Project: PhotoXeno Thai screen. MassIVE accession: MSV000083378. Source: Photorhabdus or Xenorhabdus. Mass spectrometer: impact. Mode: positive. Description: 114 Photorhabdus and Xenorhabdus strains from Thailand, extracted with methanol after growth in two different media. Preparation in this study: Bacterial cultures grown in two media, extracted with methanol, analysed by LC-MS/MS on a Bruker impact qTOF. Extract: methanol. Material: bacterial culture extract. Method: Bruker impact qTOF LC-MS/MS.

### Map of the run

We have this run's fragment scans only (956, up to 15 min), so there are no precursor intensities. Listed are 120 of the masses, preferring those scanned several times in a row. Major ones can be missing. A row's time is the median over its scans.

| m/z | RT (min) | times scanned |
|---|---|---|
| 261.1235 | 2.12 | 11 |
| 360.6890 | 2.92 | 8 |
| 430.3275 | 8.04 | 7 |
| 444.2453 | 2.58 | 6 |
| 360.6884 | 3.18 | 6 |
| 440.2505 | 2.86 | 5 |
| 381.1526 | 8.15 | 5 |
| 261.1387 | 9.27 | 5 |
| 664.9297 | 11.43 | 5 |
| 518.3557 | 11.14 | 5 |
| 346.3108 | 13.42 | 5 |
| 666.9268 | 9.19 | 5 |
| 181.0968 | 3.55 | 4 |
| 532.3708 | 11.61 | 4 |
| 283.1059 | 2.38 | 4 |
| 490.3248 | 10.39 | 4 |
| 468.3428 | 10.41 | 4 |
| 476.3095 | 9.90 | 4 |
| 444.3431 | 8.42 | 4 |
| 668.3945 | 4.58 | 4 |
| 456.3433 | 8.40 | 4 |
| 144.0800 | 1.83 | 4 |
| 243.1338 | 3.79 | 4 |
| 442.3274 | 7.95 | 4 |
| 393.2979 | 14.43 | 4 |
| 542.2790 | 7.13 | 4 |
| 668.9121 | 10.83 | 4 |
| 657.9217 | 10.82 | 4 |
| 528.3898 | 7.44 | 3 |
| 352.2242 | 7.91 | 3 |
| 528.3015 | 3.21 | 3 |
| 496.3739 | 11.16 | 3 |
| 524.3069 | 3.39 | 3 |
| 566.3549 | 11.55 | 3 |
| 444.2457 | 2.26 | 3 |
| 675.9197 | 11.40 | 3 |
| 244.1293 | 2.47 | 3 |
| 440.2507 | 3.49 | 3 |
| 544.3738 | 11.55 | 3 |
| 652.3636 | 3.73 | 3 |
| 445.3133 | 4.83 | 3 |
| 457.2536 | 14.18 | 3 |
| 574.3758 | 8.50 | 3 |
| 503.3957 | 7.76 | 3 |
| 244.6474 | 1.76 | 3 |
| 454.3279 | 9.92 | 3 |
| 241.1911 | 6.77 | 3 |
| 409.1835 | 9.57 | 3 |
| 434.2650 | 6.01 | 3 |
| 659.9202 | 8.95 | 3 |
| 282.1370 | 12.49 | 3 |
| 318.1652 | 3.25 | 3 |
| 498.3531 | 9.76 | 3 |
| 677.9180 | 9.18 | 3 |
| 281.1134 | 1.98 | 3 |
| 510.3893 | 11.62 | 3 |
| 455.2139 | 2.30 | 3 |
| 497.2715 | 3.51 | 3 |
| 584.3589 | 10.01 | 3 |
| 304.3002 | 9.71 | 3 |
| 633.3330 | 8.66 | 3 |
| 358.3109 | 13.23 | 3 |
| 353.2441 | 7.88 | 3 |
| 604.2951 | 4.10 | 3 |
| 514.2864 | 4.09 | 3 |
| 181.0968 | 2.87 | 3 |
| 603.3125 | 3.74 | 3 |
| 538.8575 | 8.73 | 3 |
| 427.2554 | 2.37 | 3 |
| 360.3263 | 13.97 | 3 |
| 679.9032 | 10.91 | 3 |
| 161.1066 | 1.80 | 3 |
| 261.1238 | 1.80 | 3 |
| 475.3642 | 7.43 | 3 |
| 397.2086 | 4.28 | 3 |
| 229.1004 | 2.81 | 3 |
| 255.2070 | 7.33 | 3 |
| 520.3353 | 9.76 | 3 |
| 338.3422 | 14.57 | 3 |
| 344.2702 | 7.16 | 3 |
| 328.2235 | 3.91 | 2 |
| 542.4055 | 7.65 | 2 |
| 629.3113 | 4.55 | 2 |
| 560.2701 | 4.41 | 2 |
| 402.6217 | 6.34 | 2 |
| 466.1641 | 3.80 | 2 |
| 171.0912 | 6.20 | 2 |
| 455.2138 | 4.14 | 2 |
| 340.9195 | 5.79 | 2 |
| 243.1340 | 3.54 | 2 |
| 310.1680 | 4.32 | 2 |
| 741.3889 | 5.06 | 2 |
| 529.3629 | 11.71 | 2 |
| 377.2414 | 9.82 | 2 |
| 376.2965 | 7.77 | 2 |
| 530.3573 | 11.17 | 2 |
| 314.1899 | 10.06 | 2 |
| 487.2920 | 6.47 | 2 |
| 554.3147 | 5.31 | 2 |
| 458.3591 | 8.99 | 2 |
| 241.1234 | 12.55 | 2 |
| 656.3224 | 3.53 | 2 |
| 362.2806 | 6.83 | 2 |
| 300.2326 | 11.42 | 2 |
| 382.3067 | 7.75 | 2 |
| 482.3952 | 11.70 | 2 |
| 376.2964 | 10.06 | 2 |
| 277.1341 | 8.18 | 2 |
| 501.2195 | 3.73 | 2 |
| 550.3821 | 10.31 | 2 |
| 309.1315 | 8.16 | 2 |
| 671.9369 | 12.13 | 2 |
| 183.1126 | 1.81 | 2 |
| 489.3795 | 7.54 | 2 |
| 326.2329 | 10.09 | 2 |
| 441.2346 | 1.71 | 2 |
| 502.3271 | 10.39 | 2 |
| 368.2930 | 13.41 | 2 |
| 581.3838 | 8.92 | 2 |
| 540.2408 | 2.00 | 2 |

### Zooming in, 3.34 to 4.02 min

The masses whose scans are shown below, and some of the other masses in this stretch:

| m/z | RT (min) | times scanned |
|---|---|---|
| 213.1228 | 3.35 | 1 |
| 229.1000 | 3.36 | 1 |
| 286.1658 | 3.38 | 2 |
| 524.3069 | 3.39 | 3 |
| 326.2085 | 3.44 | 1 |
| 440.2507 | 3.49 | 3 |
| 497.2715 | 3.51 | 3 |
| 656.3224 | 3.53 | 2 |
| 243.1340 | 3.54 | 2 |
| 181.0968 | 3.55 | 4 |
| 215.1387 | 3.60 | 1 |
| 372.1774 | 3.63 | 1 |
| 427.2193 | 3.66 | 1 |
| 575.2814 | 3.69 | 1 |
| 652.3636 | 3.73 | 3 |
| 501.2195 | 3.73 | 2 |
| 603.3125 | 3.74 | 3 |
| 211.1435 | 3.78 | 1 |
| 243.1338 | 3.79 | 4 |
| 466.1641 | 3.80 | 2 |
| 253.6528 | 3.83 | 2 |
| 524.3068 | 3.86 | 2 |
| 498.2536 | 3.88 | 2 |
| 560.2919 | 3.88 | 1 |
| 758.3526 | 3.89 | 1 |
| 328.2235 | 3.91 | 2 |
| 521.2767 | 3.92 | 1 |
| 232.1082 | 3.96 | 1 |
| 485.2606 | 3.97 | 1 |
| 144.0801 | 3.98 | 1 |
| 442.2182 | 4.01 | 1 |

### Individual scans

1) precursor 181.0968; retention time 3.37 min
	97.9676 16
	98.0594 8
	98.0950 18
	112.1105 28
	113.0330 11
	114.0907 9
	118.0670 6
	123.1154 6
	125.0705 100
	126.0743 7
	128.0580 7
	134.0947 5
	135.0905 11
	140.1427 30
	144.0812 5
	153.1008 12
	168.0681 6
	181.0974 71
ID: Tentative composition C9H13N2O2+.
Peak assignments:
  m/z 98.0594 C5H8NO+ loss of C4H5NO
  m/z 98.0950 C6H12N+ loss of C3HNO2
  m/z 113.0330 C4H5N2O2+ loss of C5H8
  m/z 114.0907 C6H12NO+ loss of C3HNO
  m/z 125.0705 C6H9N2O+ loss of C3H4O
  m/z 135.0905 C8H11N2+ loss of CH2O2
  m/z 153.1008 C8H13N2O+ loss of CO
  m/z 181.0974 C9H13N2O2+ precursor

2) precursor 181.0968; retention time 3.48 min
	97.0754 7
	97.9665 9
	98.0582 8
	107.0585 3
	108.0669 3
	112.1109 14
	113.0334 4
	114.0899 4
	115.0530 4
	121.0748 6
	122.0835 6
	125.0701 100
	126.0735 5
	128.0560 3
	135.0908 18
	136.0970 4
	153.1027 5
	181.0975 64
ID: Ranked ion formulas (unconfirmed): C9H13N2O2+ 0.85. Top candidate: [M+H]+ of C9H12N2O2. Under C9H13N2O2+: assigned product ions: 135.0908 C8H11N2+, 125.0701 C6H9N2O+, 121.0748 C7H9N2+, 113.0334 C4H5N2O2+, 97.0754 C5H9N2+. Mass differences fit CH2O2 to 135.0908.

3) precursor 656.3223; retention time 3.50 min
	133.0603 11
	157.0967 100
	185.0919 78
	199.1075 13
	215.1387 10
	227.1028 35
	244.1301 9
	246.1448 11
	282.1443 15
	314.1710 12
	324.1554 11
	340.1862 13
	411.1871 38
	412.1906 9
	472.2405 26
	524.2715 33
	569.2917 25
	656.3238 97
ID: [M+H]+ of C28H45N7O11; a weak lead is CCC(C)C(NC(=O)C(CCC(=O)O)NC(=O)C1CCCN1C(=O)C1CCCN1C(=O)C(N)CO)C(=O)NC(CC(N)=O)C(=O)O or something close to it. Class: Polypeptides.
Candidates for C28H45N7O11 [M+H]+, with the chance of each:
  CCC(C)C(NC(=O)C(CCC(=O)O)NC(=O)C1CCCN1C(=O)C1CCCN1C(=O)C(N)CO)C(=O)NC(CC(N)=O)C(=O)O 28%
  none of these 72%
Peak assignments:
  m/z 133.0603 C4H9N2O3+
  m/z 157.0967 C7H13N2O2+
  m/z 185.0919 C8H13N2O3+
  m/z 199.1075 C9H15N2O3+
  m/z 215.1387 C10H19N2O3+
  m/z 227.1028 C11H11N6+
  m/z 411.1871 C18H27N4O7+
  m/z 472.2405 C25H34N3O6+
  m/z 656.3238 C28H46N7O11+ precursor

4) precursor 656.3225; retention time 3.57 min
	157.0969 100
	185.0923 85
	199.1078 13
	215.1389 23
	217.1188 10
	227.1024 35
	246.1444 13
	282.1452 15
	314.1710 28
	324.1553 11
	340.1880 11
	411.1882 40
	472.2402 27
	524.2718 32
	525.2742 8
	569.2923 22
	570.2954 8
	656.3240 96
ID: [M+H]+ of C28H45N7O11; a weak lead is CCC(C)C(NC(=O)C(CCC(=O)O)NC(=O)C1CCCN1C(=O)C1CCCN1C(=O)C(N)CO)C(=O)NC(CC(N)=O)C(=O)O or something close to it.
Candidates for C28H45N7O11 [M+H]+, with the chance of each:
  CCC(C)C(NC(=O)C(CCC(=O)O)NC(=O)C1CCCN1C(=O)C1CCCN1C(=O)C(N)CO)C(=O)NC(CC(N)=O)C(=O)O 20%
  none of these 80%
Peak assignments:
  m/z 157.0969 C7H13N2O2+
  m/z 185.0923 C11H11N3+•
  m/z 199.1078 C9H15N2O3+
  m/z 215.1389 C10H19N2O3+
  m/z 217.1188 C10H13N6+
  m/z 411.1882 C20H29NO8+•
  m/z 656.3240 C28H46N7O11+ precursor

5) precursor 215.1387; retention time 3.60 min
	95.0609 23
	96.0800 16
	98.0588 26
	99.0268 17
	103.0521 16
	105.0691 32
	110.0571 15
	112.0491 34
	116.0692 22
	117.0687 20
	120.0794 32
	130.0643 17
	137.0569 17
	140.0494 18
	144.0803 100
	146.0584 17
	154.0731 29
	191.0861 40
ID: Tentative composition C10H19N2O3+. Possibly formed in the source.
Peak assignments:
  m/z 95.0609 C5H7N2+
  m/z 96.0800 C6H10N+
  m/z 98.0588 C5H8NO+
  m/z 105.0691 C8H9+
  m/z 116.0692 C5H10NO2+ loss of C5H9NO
  m/z 117.0687 C9H9+
  m/z 120.0794 C8H10N+
  m/z 130.0643 C9H8N+
  m/z 144.0803 C10H10N+
  m/z 154.0731 C7H10N2O2+•

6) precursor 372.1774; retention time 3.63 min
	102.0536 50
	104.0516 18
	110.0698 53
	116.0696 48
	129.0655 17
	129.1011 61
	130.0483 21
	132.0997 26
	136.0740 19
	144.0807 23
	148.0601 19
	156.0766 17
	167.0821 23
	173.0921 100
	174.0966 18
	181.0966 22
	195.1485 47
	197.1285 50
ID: By mass alone: 144.0807 C10H10N+, 116.0696 C5H10NO2+, 102.0536 C4H8NO2+.

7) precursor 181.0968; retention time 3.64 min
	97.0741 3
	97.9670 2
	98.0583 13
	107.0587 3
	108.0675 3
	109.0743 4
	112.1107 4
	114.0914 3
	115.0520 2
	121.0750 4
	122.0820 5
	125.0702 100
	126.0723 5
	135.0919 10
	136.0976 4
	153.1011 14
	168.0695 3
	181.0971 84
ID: Ion formula C9H13N2O2+; adduct and structure open. A better scan would help confirm this.
Peak assignments:
  m/z 98.0583 C5H8NO+ loss of C4H5NO
  m/z 121.0750 C7H9N2+ loss of C2H4O2
  m/z 125.0702 C6H9N2O+ loss of C3H4O
  m/z 135.0919 C8H11N2+ loss of CH2O2
  m/z 153.1011 C8H13N2O+ loss of CO
  m/z 181.0971 C9H13N2O2+ precursor

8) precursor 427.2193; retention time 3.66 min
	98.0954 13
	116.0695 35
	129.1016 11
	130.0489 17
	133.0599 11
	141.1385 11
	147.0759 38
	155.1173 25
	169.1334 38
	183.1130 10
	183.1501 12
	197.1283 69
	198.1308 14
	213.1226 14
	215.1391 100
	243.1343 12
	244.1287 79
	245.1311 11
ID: Tentative composition C19H31N4O7+.
Peak assignments:
  m/z 98.0954 C6H12N+
  m/z 116.0695 C5H10NO2+
  m/z 130.0489 C5H8NO3+
  m/z 133.0599 C4H9N2O3+
  m/z 141.1385 C8H17N2+
  m/z 147.0759 C5H11N2O3+
  m/z 155.1173 C8H15N2O+
  m/z 169.1334 C9H17N2O+
  m/z 197.1283 C10H17N2O2+
  m/z 213.1226 C10H17N2O3+
  m/z 215.1391 C10H19N2O3+
  m/z 243.1343 C14H17N3O+•

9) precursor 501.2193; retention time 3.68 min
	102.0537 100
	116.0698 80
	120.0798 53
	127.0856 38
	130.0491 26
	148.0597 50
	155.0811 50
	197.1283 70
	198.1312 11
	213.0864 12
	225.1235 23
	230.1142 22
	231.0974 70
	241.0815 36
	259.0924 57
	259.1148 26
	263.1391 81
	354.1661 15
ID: By mass alone: 130.0491 C5H8NO3+, 120.0798 C8H10N+, 116.0698 C5H10NO2+, 102.0537 C4H8NO2+. Possible markers: 120.0798 (phenylalanine immonium).

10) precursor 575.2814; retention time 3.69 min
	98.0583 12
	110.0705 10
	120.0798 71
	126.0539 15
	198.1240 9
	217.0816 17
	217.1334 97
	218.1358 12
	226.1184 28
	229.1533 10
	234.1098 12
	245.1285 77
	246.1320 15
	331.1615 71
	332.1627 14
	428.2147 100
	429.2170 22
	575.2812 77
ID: [M+H]+ of C27H38N6O8; probably NC(=O)CCC(NC(=O)C1CCCN1C(=O)C1CCCN1C(=O)C(N)Cc1ccccc1)C(=O)NC(CO)C(=O)O or a near isomer.
Peak assignments:
  m/z 110.0705 C5H8N3+
  m/z 120.0798 C8H10N+
  m/z 126.0539 C6H8NO2+
  m/z 217.1334 C13H17N2O+
  m/z 229.1533 C11H21N2O3+
  m/z 245.1285 C14H17N2O2+
  m/z 428.2147 C23H30N3O5+
  m/z 575.2812 C27H39N6O8+ precursor

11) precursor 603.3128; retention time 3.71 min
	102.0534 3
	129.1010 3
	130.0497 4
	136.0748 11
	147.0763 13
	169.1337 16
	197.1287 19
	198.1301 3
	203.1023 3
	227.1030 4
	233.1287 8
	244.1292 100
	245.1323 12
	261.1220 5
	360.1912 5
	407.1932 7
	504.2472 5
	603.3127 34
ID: [M+H]+ of C29H42N6O8; probably CC(C)C(N)C(=O)N1CCCC1C(=O)NC(Cc1ccc(O)cc1)C(=O)N1CCCC1C(=O)NC(CCC(N)=O)C(=O)O or a near isomer.
Peak assignments:
  m/z 136.0748 C8H10NO+
  m/z 147.0763 C5H11N2O3+
  m/z 227.1030 C11H11N6+
  m/z 261.1220 C14H17N2O3+
  m/z 407.1932 C24H27N2O4+
  m/z 603.3127 C29H43N6O8+ precursor

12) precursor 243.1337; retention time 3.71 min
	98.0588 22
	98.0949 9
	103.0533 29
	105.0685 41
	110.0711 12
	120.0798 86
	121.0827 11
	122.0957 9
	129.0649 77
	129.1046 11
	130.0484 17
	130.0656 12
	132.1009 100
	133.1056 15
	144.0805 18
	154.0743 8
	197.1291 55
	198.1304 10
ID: Ion formula C11H19N2O4+; adduct and structure open.
Peak assignments:
  m/z 98.0588 C5H8NO+
  m/z 98.0949 C6H12N+
  m/z 103.0533 C8H7+
  m/z 105.0685 C8H9+
  m/z 120.0798 C8H10N+
  m/z 122.0957 C8H12N+
  m/z 129.0649 C5H9N2O2+
  m/z 130.0484 C5H8NO3+
  m/z 132.1009 C6H14NO2+
  m/z 144.0805 C10H10N+

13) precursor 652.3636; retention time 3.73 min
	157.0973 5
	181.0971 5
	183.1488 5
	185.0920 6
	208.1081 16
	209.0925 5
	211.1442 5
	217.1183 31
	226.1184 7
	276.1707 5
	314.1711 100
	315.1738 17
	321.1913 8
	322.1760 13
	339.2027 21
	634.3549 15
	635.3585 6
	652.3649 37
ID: Likely formula C30H49N7O9 ([M+H]+, ion C30H50N7O9+).
Candidates for C30H49N7O9 [M+H]+, with the chance of each:
  CC(C)CC(NC(=O)C1CCCN1C(=O)C(N)CCC(N)=O)C(=O)N1CCCC1C(=O)N1CCCC1C(=O)NC(C(=O)O)C(C)O (in silico) 13%
  none of these 87%
Peak assignments:
  m/z 181.0971 C9H13N2O2+
  m/z 183.1488 C10H19N2O+
  m/z 185.0920 C8H13N2O3+
  m/z 211.1442 C11H19N2O2+
  m/z 634.3549 C30H48N7O8+ loss of H2O
  m/z 652.3649 C30H50N7O9+ precursor

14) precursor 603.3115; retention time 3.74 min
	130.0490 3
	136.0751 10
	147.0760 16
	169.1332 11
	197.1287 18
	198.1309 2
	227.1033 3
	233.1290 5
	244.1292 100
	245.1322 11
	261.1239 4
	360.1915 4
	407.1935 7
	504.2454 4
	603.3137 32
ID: [M+H]+ of C29H42N6O8; probably CC(C)C(N)C(=O)N1CCCC1C(=O)NC(Cc1ccc(O)cc1)C(=O)N1CCCC1C(=O)NC(CCC(N)=O)C(=O)O or a near isomer.
Peak assignments:
  m/z 136.0751 C8H10NO+
  m/z 147.0760 C5H11N2O3+
  m/z 169.1332 C9H17N2O+
  m/z 407.1935 C24H27N2O4+
  m/z 603.3137 C29H43N6O8+ precursor

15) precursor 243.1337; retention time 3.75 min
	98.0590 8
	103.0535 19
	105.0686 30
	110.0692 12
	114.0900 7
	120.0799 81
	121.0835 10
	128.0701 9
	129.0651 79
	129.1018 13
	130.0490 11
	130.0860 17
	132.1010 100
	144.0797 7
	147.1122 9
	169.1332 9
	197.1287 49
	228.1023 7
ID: Likely formula C11H18N2O4 ([M+H]+, ion C11H19N2O4+).
Candidates for C11H18N2O4 [M+H]+, with the chance of each:
  Pyroglutamylleucine, CC(C)CC(NC(=O)C1CCC(=O)N1)C(=O)O 11%
  CC(C)CC1NC(=O)C(CCC(=O)O)NC1=O 5%
  none of these 84%
Peak assignments:
  m/z 98.0590 C5H8NO+
  m/z 103.0535 C8H7+
  m/z 105.0686 C8H9+
  m/z 114.0900 C6H12NO+
  m/z 120.0799 C8H10N+
  m/z 128.0701 C6H10NO2+
  m/z 129.0651 C5H9N2O2+
  m/z 130.0490 C5H8NO3+
  m/z 130.0860 C6H12NO2+
  m/z 132.1010 C6H14NO2+
  m/z 144.0797 C10H10N+
  m/z 147.1122 C6H15N2O2+ loss of C5H4O2
  m/z 169.1332 C9H17N2O+ loss of C2H2O3

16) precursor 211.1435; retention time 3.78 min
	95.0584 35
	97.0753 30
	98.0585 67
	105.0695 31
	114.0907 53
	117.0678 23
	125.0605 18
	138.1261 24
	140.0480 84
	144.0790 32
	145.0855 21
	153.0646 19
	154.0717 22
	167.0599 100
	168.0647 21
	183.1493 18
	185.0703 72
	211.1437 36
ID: Tentative composition C11H19N2O2+. Some main peaks are unassigned, so the spectrum may be mixed.

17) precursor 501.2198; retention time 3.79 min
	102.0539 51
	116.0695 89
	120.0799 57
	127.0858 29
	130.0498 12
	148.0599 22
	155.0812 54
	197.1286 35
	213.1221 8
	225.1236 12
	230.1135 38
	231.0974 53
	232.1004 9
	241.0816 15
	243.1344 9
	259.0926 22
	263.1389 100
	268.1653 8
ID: By mass alone: 130.0498 C5H8NO3+, 120.0799 C8H10N+, 116.0695 C5H10NO2+, 102.0539 C4H8NO2+. Possible markers: 120.0799 (phenylalanine immonium).

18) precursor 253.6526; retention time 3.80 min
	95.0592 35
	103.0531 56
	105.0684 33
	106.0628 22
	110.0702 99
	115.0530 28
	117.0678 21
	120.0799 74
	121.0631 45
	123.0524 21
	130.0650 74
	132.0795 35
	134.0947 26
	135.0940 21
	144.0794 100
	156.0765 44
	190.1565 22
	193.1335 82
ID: Not annotated.

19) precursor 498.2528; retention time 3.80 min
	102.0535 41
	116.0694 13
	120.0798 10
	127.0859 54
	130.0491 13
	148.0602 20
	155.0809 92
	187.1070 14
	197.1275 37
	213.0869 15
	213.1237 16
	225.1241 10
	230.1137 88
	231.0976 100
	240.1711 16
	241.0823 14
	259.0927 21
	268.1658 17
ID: By mass alone: 130.0491 C5H8NO3+, 120.0798 C8H10N+, 116.0694 C5H10NO2+, 102.0535 C4H8NO2+.

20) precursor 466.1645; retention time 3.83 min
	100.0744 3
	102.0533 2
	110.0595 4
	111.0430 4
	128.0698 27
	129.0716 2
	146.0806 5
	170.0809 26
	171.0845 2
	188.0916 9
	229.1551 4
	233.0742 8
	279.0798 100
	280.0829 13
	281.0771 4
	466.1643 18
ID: Ranked ion formulas (unconfirmed): C21H28N3O7S+ 0.18. By mass alone: 146.0806 C6H12NO3+.

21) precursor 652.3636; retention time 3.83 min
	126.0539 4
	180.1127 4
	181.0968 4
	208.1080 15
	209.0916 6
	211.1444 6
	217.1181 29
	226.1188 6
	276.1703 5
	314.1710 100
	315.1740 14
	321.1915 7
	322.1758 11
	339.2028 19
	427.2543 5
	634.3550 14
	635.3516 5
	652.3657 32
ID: Likely formula C30H49N7O9 ([M+H]+, ion C30H50N7O9+).
Candidates for C30H49N7O9 [M+H]+, with the chance of each:
  CC(C)CC(NC(=O)C1CCCN1C(=O)C(N)CCC(N)=O)C(=O)N1CCCC1C(=O)N1CCCC1C(=O)NC(C(=O)O)C(C)O (in silico) 16%
  none of these 84%
Peak assignments:
  m/z 181.0968 C9H13N2O2+
  m/z 209.0916 C10H13N2O3+
  m/z 634.3550 C30H48N7O8+ loss of H2O
  m/z 652.3657 C30H50N7O9+ precursor

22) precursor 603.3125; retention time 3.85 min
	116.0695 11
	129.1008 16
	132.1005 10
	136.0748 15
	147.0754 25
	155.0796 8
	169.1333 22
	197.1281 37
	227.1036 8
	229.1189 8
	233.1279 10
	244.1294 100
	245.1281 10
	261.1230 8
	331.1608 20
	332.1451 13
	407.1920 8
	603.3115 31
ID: Tentative composition C29H43N6O8+.
Candidates for C29H42N6O8 [M+H]+, with the chance of each:
  CC(C)C(N)C(=O)N1CCCC1C(=O)NC(Cc1ccc(O)cc1)C(=O)N1CCCC1C(=O)NC(CCC(N)=O)C(=O)O 39%
  CC(C)C(NC(=O)C1CCCN1)C(=O)NC(Cc1ccc(O)cc1)C(=O)NC(CCC(N)=O)C(=O)N1CCCC1C(=O)O (in silico) 3%
  none of these 58%
Peak assignments:
  m/z 116.0695 C5H10NO2+
  m/z 132.1005 C6H14NO2+
  m/z 136.0748 C8H10NO+
  m/z 147.0754 C5H11N2O3+
  m/z 155.0796 C7H11N2O2+
  m/z 169.1333 C9H17N2O+
  m/z 197.1281 C10H17N2O2+
  m/z 229.1189 C11H13N6+
  m/z 233.1279 C13H17N2O2+
  m/z 245.1281 C14H17N2O2+
  m/z 261.1230 C14H17N2O3+
  m/z 603.3115 C29H43N6O8+ precursor

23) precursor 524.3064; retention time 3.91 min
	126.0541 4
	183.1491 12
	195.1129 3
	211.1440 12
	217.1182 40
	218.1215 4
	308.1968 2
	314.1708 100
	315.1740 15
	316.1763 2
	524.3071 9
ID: Likely formula C25H41N5O7 ([M+H]+, ion C25H42N5O7+). Class: Polypeptides.
Candidates for C25H41N5O7 [M+H]+, with the chance of each:
  CCC(C)C(NC(=O)C1CCCN1)C(=O)N1CCCC1C(=O)N1CCCC1C(=O)NC(C(=O)O)C(C)O (in silico) 16%
  CC(C)CC(NC(=O)C1CCCN1)C(=O)N1CCCC1C(=O)N1CCCC1C(=O)NC(C(=O)O)C(C)O (in silico) 8%
  none of these 76%
Peak assignments:
  m/z 183.1491 C10H19N2O+
  m/z 211.1440 C11H19N2O2+
  m/z 217.1182 C9H17N2O4+
  m/z 524.3071 C25H42N5O7+ precursor

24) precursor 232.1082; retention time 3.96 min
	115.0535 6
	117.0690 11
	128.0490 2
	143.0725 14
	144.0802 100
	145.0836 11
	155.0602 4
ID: Ion C12H14N3O2+; neutral C12H13N3O2, RDBE 8; structure open.
Peak assignments:
  m/z 115.0535 C9H7+
  m/z 117.0690 C9H9+
  m/z 143.0725 C10H9N+•
  m/z 144.0802 C10H10N+ loss of C2H4N2O2
  m/z 155.0602 C10H7N2+ loss of C2H7NO2

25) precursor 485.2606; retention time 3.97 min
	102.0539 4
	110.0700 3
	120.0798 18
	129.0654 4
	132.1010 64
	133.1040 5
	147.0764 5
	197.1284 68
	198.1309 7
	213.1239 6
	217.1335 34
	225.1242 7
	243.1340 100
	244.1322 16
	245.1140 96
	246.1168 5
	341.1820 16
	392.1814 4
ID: Tentative composition C22H37N4O8+. Another ion of the same compound would help confirm this.
Peak assignments:
  m/z 102.0539 C4H8NO2+
  m/z 120.0798 C8H10N+
  m/z 132.1010 C6H14NO2+
  m/z 147.0764 C5H11N2O3+
  m/z 197.1284 C10H17N2O2+
  m/z 217.1335 C13H17N2O+
  m/z 243.1340 C11H19N2O4+
  m/z 244.1322 C15H18NO2+
  m/z 392.1814 C19H26N3O6+

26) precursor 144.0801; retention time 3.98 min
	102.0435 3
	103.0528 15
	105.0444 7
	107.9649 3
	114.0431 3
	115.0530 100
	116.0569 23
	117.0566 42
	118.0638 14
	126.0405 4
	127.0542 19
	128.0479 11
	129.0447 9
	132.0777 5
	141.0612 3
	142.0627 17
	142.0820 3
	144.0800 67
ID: Ion formula C10H10N+; adduct and structure open.
Peak assignments:
  m/z 103.0528 C8H7+ loss of C2H3N
  m/z 115.0530 C9H7+ loss of CH3N
  m/z 117.0566 C8H7N+•
  m/z 118.0638 C8H8N+ loss of C2H2
  m/z 127.0542 C10H7+ loss of NH3
  m/z 128.0479 C9H6N+ loss of CH4
  m/z 144.0800 C10H10N+ precursor

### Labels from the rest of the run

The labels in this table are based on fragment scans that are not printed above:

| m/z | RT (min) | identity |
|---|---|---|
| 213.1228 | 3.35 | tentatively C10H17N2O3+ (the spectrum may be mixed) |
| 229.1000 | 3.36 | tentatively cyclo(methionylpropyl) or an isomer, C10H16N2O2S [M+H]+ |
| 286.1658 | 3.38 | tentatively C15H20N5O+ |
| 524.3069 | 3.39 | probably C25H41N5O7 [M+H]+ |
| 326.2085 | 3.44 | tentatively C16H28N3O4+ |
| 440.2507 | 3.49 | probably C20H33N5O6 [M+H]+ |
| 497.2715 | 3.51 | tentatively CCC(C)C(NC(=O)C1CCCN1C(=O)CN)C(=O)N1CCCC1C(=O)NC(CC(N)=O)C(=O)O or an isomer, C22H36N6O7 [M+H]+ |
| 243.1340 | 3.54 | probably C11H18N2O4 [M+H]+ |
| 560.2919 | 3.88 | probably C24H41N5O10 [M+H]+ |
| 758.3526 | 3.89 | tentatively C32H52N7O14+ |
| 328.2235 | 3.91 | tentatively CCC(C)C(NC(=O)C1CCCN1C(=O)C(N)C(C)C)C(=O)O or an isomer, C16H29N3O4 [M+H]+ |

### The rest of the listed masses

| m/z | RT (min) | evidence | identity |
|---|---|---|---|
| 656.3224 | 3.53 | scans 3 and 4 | tentatively CCC(C)C(NC(=O)C(CCC(=O)O)NC(=O)C1CCCN1C(=O)C1CCCN1C(=O)C(N)CO)C(=O)NC(CC(N)=O)C(=O)O or an isomer, C28H45N7O11 [M+H]+ |
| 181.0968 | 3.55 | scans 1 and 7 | tentatively C9H13N2O2+ |
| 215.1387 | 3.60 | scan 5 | tentatively C10H19N2O3+ |
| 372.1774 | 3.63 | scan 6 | unassigned |
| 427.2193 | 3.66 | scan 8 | tentatively C19H31N4O7+ |
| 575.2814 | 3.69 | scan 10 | likely NC(=O)CCC(NC(=O)C1CCCN1C(=O)C1CCCN1C(=O)C(N)Cc1ccccc1)C(=O)NC(CO)C(=O)O or an isomer, C27H38N6O8 [M+H]+ |
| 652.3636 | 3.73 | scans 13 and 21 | probably C30H49N7O9 [M+H]+ |
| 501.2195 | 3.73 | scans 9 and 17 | unassigned |
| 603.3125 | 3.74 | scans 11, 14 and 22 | likely CC(C)C(N)C(=O)N1CCCC1C(=O)NC(Cc1ccc(O)cc1)C(=O)N1CCCC1C(=O)NC(CCC(N)=O)C(=O)O or an isomer, C29H42N6O8 [M+H]+ |
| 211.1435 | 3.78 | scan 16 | tentatively C11H19N2O2+ (the spectrum may be mixed) |
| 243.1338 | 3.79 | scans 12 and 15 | probably C11H18N2O4 [M+H]+ |
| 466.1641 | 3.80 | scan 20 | unassigned |
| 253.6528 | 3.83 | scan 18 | unassigned |
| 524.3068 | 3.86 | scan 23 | probably C25H41N5O7 [M+H]+ |
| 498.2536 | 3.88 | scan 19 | unassigned |
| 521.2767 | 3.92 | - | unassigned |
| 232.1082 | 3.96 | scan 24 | C12H14N3O2+ |
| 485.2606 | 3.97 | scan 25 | tentatively C22H37N4O8+ |
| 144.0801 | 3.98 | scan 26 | C10H10N+ |
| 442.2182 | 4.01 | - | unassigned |